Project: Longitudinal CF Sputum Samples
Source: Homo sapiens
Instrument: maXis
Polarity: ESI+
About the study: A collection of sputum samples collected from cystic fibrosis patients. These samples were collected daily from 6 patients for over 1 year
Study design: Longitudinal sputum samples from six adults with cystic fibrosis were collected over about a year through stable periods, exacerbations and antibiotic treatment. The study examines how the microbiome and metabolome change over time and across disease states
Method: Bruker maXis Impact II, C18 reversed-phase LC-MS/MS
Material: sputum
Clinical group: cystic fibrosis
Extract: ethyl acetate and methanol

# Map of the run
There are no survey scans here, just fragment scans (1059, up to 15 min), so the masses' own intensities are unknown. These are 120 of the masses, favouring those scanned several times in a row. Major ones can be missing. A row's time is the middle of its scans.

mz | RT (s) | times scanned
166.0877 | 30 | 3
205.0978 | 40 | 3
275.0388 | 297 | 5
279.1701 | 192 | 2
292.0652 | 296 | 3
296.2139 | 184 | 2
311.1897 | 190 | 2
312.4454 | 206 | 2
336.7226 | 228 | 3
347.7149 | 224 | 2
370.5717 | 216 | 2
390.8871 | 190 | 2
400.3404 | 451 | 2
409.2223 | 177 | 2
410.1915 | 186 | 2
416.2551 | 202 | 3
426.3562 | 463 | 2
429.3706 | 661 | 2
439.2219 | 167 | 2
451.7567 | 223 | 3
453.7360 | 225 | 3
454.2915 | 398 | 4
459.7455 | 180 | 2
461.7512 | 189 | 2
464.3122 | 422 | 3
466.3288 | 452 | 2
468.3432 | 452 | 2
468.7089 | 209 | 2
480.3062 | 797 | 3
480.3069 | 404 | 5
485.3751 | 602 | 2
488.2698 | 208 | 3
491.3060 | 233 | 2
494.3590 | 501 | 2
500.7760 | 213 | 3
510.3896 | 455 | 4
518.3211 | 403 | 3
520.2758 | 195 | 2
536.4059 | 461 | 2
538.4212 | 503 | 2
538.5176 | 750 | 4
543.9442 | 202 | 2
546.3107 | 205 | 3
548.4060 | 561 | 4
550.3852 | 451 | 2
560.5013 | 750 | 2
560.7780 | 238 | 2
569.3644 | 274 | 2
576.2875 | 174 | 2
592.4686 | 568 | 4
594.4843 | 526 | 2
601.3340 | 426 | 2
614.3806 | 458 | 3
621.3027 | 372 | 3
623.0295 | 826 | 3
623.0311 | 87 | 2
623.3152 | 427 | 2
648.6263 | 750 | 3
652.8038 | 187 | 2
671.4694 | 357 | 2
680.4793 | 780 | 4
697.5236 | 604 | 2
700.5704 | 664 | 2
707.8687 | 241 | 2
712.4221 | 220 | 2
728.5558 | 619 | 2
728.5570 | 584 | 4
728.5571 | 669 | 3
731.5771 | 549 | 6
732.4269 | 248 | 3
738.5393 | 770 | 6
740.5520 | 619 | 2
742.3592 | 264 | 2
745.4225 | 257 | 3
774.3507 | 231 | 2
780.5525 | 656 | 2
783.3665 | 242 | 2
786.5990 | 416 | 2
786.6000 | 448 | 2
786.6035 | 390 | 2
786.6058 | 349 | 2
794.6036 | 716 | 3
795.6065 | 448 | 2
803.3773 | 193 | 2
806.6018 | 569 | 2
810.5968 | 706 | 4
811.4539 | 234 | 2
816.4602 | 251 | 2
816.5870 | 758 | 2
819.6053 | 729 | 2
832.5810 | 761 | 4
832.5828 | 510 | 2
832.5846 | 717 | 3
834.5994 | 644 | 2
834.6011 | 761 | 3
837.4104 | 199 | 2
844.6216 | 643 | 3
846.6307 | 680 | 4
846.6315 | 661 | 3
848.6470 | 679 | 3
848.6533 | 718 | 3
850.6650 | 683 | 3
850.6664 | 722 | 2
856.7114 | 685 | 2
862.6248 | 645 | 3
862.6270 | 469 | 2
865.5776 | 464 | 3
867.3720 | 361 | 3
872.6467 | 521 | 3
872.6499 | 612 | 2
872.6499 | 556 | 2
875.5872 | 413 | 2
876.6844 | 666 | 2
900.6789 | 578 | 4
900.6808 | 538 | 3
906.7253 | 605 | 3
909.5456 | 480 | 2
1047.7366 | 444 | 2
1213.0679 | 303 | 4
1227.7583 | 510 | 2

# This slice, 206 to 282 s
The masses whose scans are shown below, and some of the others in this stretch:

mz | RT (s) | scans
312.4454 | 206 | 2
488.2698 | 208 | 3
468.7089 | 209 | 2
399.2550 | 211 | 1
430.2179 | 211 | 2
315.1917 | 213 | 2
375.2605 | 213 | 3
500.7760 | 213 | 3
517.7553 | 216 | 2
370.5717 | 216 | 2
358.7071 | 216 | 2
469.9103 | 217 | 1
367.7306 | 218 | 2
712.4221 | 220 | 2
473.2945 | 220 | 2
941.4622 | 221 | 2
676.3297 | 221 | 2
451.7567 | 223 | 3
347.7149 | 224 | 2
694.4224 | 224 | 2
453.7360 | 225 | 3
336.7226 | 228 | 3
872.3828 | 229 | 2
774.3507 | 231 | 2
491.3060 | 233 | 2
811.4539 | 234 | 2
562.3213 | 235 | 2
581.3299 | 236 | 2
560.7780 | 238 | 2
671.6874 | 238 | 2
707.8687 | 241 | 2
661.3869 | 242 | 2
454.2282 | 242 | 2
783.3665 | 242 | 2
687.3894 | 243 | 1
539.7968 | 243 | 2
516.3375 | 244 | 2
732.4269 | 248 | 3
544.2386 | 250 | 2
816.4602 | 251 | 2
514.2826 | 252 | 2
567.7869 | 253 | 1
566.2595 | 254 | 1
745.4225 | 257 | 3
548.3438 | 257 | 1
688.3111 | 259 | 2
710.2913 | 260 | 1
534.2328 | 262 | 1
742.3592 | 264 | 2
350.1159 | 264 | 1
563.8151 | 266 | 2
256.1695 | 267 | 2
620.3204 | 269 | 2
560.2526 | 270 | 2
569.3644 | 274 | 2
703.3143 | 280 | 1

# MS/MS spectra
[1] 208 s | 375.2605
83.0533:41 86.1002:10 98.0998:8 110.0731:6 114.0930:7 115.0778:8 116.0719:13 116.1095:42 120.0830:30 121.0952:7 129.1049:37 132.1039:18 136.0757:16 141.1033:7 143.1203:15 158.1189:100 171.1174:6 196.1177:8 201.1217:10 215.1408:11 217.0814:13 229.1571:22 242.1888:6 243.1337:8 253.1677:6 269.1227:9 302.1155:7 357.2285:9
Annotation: By mass alone: 116.0719 C5H10NO2+, 114.0930 C6H12NO+.

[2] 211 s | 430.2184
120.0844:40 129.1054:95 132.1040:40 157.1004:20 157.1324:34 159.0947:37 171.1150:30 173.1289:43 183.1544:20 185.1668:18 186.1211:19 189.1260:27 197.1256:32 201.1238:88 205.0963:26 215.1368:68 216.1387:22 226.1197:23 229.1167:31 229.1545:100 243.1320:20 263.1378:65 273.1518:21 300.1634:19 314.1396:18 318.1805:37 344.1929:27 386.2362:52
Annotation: No annotation.

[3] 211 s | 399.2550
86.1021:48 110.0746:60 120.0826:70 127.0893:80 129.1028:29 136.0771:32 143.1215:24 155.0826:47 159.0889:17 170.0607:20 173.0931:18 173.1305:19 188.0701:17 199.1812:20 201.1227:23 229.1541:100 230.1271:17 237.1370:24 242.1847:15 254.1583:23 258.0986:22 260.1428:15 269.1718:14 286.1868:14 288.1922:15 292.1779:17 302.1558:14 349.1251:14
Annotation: By mass alone: 136.0771 C8H10NO+, 120.0826 C8H10N+. Possible markers: 136.0771 (tyrosine immonium), 120.0826 (phenylalanine immonium).

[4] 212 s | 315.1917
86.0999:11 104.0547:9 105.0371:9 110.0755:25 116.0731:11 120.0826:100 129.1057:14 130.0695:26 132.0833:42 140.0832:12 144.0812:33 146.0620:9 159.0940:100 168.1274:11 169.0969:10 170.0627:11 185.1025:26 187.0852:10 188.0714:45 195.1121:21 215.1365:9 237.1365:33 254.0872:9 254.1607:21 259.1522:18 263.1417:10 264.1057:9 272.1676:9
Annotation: By mass alone: 120.0826 C8H10N+. Possible markers: 120.0826 (phenylalanine immonium).

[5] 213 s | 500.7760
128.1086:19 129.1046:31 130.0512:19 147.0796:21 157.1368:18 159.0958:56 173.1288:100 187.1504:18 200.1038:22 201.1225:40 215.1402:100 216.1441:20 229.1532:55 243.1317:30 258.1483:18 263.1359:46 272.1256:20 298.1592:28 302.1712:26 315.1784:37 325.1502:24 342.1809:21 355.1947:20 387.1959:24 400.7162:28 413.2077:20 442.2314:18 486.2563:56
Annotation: By mass alone: 130.0512 C5H8NO3+, 128.1086 C7H14NO+.

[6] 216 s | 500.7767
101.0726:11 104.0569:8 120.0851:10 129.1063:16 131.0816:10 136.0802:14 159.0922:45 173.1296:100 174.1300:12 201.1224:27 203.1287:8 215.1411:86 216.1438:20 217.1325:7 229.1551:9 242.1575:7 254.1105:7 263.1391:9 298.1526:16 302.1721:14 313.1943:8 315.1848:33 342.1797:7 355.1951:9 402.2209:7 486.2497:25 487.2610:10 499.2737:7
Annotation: By mass alone: 174.1300 C12H16N+, 159.0922 C10H11N2+, 131.0816 C5H11N2O2+, 101.0726 C4H9N2O+. Possible markers: 159.0922 (tryptophan immonium).

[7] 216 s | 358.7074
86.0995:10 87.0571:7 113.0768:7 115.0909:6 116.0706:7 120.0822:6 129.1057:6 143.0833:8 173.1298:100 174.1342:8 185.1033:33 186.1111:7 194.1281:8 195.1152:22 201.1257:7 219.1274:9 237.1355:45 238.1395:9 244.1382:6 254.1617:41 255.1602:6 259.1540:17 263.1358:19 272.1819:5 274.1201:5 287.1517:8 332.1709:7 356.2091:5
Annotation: By mass alone: 120.0822 C8H10N+, 116.0706 C5H10NO2+.

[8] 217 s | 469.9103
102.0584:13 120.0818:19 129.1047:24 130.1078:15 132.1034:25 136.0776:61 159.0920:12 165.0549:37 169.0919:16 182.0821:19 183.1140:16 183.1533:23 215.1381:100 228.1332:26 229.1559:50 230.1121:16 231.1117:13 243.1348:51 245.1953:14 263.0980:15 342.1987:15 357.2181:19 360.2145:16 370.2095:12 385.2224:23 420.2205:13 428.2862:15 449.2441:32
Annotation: By mass alone: 136.0776 C8H10NO+, 132.1034 C6H14NO2+, 120.0818 C8H10N+. Possible markers: 136.0776 (tyrosine immonium), 120.0818 (phenylalanine immonium).

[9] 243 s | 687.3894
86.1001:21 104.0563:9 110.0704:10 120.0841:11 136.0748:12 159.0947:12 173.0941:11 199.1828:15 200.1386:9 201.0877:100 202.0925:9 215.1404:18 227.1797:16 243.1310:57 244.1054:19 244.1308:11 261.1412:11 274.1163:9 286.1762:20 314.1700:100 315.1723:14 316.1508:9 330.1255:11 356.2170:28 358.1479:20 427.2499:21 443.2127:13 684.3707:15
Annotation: Ion C31H55N6O11+, likely [M+H]+ of C31H54N6O11; structure open. Confidence 0.94.
Fragment ions: 443.2127 C14H31N6O10+; 314.1700 C9H24N5O7+; 261.1412 C18H17N2+; 244.1308 C10H18N3O4+; 243.1310 C6H19N4O6+; 227.1797 C17H23+; 215.1404 C10H19N2O3+; 201.0877 C8H13N2O4+; 199.1828 C11H23N2O+; 173.0941 C7H13N2O3+

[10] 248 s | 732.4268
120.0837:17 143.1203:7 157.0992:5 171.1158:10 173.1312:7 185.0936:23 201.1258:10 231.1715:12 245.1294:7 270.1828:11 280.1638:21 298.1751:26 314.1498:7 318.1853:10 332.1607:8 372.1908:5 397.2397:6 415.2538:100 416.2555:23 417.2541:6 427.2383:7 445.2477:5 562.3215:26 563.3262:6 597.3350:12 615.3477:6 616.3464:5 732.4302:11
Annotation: Ion C36H58N7O9+, likely [M+H]+ of C36H57N7O9; structure open. Confidence 0.92.
Fragment ions: 732.4302 C36H58N7O9+ precursor; 616.3464 C30H46N7O7+; 415.2538 C14H35N6O8+; 372.1908 C15H26N5O6+; 298.1751 C9H24N5O6+; 280.1638 C9H22N5O5+; 270.1828 C13H24N3O3+; 245.1294 C14H17N2O2+; 231.1715 C11H23N2O3+; 201.1258 C9H17N2O3+; 185.0936 C8H13N2O3+; 157.0992 C7H13N2O2+

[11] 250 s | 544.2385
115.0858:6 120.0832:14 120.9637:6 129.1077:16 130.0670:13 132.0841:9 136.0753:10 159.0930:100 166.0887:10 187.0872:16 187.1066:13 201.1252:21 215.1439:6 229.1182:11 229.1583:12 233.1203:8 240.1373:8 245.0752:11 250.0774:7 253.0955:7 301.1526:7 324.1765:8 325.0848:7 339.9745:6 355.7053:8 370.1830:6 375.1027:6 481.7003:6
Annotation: Tentative composition C26H34N5O8+. A better scan would help confirm this. Confidence 0.79.
Fragment ions: 325.0848 C17H13N2O5+; 301.1526 C12H21N4O5+; 253.0955 C10H13N4O4+; 245.0752 C4H13N4O8+; 233.1203 C14H17O3+; 229.1583 C14H19N3+•; 215.1439 C15H19O+; 201.1252 C9H17N2O3+; 187.0872 C11H11N2O+; 159.0930 C10H11N2+; 136.0753 C6H8N4+•; 130.0670 C9H8N+

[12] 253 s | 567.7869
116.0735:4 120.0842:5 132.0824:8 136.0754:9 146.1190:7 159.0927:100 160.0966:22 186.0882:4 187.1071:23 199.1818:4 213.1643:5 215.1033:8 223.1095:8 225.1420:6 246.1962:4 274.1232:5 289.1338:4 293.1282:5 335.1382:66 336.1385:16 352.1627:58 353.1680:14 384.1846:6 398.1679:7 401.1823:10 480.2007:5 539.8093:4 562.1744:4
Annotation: By mass alone: 159.0927 C10H11N2+, 146.1190 C7H16NO2+, 132.0824 C9H10N+. Possible markers: 159.0927 (tryptophan immonium).

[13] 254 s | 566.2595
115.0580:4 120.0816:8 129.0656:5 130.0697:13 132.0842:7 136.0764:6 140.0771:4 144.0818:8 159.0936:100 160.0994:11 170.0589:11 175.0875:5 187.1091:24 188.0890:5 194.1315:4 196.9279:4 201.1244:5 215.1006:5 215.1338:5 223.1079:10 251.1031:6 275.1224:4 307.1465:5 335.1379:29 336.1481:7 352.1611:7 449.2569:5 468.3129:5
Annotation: Tentative composition C29H36N5O7+. Confidence 0.70.
Possible structures for C29H35N5O7 [M+H]+ (probability): CC(C)C(NC(=O)C(N)CC(=O)O)C(=O)NC(Cc1c[nH]c2ccccc12)C(=O)NC(Cc1ccccc1)C(=O)O (in silico) 0.08; CC(C)C(NC(=O)C(CC(=O)O)NC(=O)C(Cc1ccccc1)NC(=O)C(N)Cc1c[nH]c2ccccc12)C(=O)O (in silico) 0.03; none of these 0.89
Fragment ions: 449.2569 C26H33N4O3+; 335.1379 C15H19N4O5+; 307.1465 C19H19N2O2+; 215.1006 C4H15N4O6+; 201.1244 C9H17N2O3+; 187.1091 C8H15N2O3+; 175.0875 C10H11N2O+; 159.0936 C10H11N2+; 144.0818 C10H10N+; 136.0764 C8H10NO+; 120.0816 C8H10N+

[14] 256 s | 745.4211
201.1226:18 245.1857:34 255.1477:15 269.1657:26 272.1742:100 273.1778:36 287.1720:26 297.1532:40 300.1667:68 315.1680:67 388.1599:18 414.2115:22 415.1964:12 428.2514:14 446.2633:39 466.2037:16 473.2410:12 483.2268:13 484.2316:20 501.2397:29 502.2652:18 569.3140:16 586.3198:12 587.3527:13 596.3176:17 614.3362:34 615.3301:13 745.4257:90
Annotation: Ion C36H57N8O9+, likely [M+H]+ of C36H56N8O9; structure open. Confidence 0.89. Class: Polypeptides. A better scan would help confirm this.
Fragment ions: 745.4257 C36H57N8O9+ precursor; 587.3527 C25H47N8O8+; 502.2652 C20H36N7O8+; 501.2397 C25H33N4O7+; 483.2268 C25H31N4O6+; 466.2037 C25H28N3O6+; 446.2633 C19H36N5O7+; 414.2115 C16H28N7O6+; 297.1532 C8H21N6O6+; 272.1742 C11H22N5O3+; 269.1657 C17H21N2O+; 255.1477 C11H19N4O3+; 245.1857 C8H21N8O+

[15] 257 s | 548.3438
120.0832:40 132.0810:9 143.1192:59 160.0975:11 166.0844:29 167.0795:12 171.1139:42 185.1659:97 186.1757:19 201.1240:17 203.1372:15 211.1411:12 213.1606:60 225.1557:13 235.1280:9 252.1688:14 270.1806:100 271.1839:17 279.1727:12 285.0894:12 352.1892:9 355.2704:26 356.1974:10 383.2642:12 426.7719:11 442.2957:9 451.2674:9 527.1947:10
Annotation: Ion C28H46N5O6+, likely [M+H]+ of C28H45N5O6; structure open. Confidence 0.90. Class: Polypeptides. A better scan would help confirm this.
Fragment ions: 355.2704 C18H35N4O3+; 352.1892 C17H26N3O5+; 285.0894 C15H13N2O4+; 279.1727 C15H23N2O3+; 270.1806 C8H24N5O5+; 252.1688 C8H22N5O4+; 225.1557 C7H21N4O4+; 213.1606 C11H21N2O2+; 211.1411 C6H19N4O4+; 201.1240 C9H17N2O3+; 185.1659 C10H21N2O+; 171.1139 C8H15N2O2+; 160.0975 C7H14NO3+; 143.1192 C7H15N2O+; 132.0810 C9H10N+

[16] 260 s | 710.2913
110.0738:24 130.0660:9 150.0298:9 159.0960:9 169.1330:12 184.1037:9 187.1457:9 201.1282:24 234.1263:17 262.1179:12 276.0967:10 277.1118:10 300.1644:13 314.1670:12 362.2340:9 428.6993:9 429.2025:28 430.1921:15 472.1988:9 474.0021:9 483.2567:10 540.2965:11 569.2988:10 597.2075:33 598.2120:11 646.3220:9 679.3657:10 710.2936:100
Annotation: By mass alone: 130.0660 C9H8N+. Possible markers: 130.0660 (indole methylene).

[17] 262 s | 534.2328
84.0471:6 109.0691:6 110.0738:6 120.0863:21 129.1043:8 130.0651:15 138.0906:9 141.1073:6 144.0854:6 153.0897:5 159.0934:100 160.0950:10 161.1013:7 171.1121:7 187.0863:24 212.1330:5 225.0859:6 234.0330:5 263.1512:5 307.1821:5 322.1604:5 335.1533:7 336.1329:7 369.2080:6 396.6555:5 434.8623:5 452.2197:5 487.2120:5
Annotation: Tentative composition C28H32N5O6+. Confidence 0.57.
Fragment ions: 452.2197 C25H30N3O5+ (loss of C3H2N2O); 336.1329 C14H18N5O5+; 322.1604 C24H20N+; 307.1821 C20H23N2O+; 225.0859 C5H13N4O6+; 159.0934 C10H11N2+; 130.0651 C9H8N+

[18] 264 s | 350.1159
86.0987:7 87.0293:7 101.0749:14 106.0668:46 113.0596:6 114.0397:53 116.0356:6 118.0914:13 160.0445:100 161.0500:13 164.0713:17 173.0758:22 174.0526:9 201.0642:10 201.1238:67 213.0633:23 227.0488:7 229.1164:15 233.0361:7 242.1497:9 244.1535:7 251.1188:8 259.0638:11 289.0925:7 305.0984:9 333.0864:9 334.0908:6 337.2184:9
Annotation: [M+H]+ of C16H19N3O4S; probably Ampicillin, CC1(C)SC2C(NC(=O)C(N)c3ccccc3)C(=O)N2C1C(=O)O or a near isomer. Confidence 0.74.
Possible structures for C16H19N3O4S [M+H]+ (probability): Ampicillin, CC1(C)SC2C(NC(=O)C(N)c3ccccc3)C(=O)N2C1C(=O)O 0.46; CC1(C)SC(=O)C(NC(=O)C(N)c2ccccc2)=CNC1C(=O)O 0.09; CC1(C)SC2C(C(=O)O)N=C(C(N)c3ccccc3)N2C1C(=O)O 0.06; CC1(C(=O)O)CSC2C(NC(=O)C(N)c3ccccc3)C(=O)N2C1 0.03; none of these 0.36
Fragment ions: 305.0984 C15H17N2O3S+ (loss of CH3NO); 259.0638 C9H13N3O4S+•; 251.1188 C16H15N2O+; 227.0488 C9H11N2O3S+; 213.0633 C13H11NS+•; 174.0526 C5H8N3O4+; 173.0758 C7H13N2OS+; 164.0713 C9H10NO2+; 160.0445 C6H10NO2S+; 116.0356 C4H6NO3+; 113.0596 C6H9O2+; 106.0668 C7H8N+

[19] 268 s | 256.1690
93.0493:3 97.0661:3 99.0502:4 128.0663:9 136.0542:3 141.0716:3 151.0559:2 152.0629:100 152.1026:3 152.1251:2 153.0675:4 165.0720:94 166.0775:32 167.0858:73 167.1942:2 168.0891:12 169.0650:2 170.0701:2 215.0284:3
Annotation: Ranked ion formulas (unconfirmed): C17H22NO+, score 0.82. The first would be C17H21NO as [M+H]+.

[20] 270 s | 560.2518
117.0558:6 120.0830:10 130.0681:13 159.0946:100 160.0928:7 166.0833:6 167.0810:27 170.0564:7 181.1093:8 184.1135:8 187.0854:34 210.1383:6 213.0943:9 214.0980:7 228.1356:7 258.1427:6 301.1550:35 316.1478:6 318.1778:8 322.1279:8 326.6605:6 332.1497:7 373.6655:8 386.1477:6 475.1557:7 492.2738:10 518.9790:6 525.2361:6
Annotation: Tentative composition C27H38N5O6S+. A better scan would help confirm this.

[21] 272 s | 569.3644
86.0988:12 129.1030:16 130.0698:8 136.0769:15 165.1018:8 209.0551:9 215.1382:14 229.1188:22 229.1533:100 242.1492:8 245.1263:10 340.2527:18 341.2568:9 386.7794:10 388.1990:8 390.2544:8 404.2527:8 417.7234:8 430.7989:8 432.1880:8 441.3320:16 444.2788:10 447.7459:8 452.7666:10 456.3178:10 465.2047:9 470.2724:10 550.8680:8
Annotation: Ion C27H49N6O7+, likely [M+H]+ of C27H48N6O7; structure open. Confidence 0.83. Class: Polypeptides. A better scan would help confirm this.
Fragment ions: 456.3178 C22H42N5O5+; 441.3320 C19H45N4O7+; 404.2527 C17H34N5O6+; 245.1263 C9H17N4O4+; 242.1492 C6H20N5O5+; 229.1188 C10H17N2O4+; 136.0769 C8H10NO+; 129.1030 C6H13N2O+

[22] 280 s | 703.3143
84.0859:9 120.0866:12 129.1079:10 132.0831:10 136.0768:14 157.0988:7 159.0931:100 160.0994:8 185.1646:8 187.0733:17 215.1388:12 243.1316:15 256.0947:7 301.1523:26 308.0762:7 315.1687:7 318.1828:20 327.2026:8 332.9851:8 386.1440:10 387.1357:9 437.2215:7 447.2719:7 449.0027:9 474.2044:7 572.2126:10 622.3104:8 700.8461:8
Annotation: Unknown.

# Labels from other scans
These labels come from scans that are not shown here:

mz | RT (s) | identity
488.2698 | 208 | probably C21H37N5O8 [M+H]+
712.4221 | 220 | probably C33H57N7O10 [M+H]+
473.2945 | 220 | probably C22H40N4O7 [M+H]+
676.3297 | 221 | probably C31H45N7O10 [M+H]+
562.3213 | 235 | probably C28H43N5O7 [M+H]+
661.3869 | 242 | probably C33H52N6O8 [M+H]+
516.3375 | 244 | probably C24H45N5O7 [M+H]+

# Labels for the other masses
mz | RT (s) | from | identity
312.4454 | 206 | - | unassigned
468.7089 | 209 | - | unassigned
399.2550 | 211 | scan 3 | unassigned
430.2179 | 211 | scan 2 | unassigned
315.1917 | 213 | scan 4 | unassigned
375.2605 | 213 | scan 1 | unassigned
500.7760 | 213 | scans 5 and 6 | unassigned
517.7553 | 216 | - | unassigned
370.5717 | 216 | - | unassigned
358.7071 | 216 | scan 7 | unassigned
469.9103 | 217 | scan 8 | unassigned
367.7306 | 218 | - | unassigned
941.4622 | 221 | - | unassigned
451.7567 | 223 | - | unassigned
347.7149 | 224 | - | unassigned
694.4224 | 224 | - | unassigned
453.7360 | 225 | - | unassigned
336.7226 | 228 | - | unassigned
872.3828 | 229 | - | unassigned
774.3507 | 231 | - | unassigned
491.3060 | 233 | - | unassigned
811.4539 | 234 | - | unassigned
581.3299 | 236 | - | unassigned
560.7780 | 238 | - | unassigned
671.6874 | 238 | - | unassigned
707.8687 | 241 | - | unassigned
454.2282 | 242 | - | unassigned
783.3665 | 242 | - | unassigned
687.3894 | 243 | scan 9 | probably C31H54N6O11 [M+H]+
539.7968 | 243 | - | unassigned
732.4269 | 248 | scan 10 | probably C36H57N7O9 [M+H]+
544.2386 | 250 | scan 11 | tentatively C26H34N5O8+
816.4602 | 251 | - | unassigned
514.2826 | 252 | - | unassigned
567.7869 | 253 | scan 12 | unassigned
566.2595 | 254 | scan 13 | tentatively C29H36N5O7+
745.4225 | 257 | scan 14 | probably C36H56N8O9 [M+H]+
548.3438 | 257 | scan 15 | probably C28H45N5O6 [M+H]+
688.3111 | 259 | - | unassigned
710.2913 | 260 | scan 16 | unassigned
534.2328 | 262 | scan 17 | tentatively C28H32N5O6+
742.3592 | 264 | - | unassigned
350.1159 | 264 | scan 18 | likely Ampicillin or an isomer, C16H19N3O4S [M+H]+
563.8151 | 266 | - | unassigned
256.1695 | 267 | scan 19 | unassigned
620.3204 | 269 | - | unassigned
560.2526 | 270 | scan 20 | tentatively C27H38N5O6S+
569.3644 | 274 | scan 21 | probably C27H48N6O7 [M+H]+
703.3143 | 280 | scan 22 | unassigned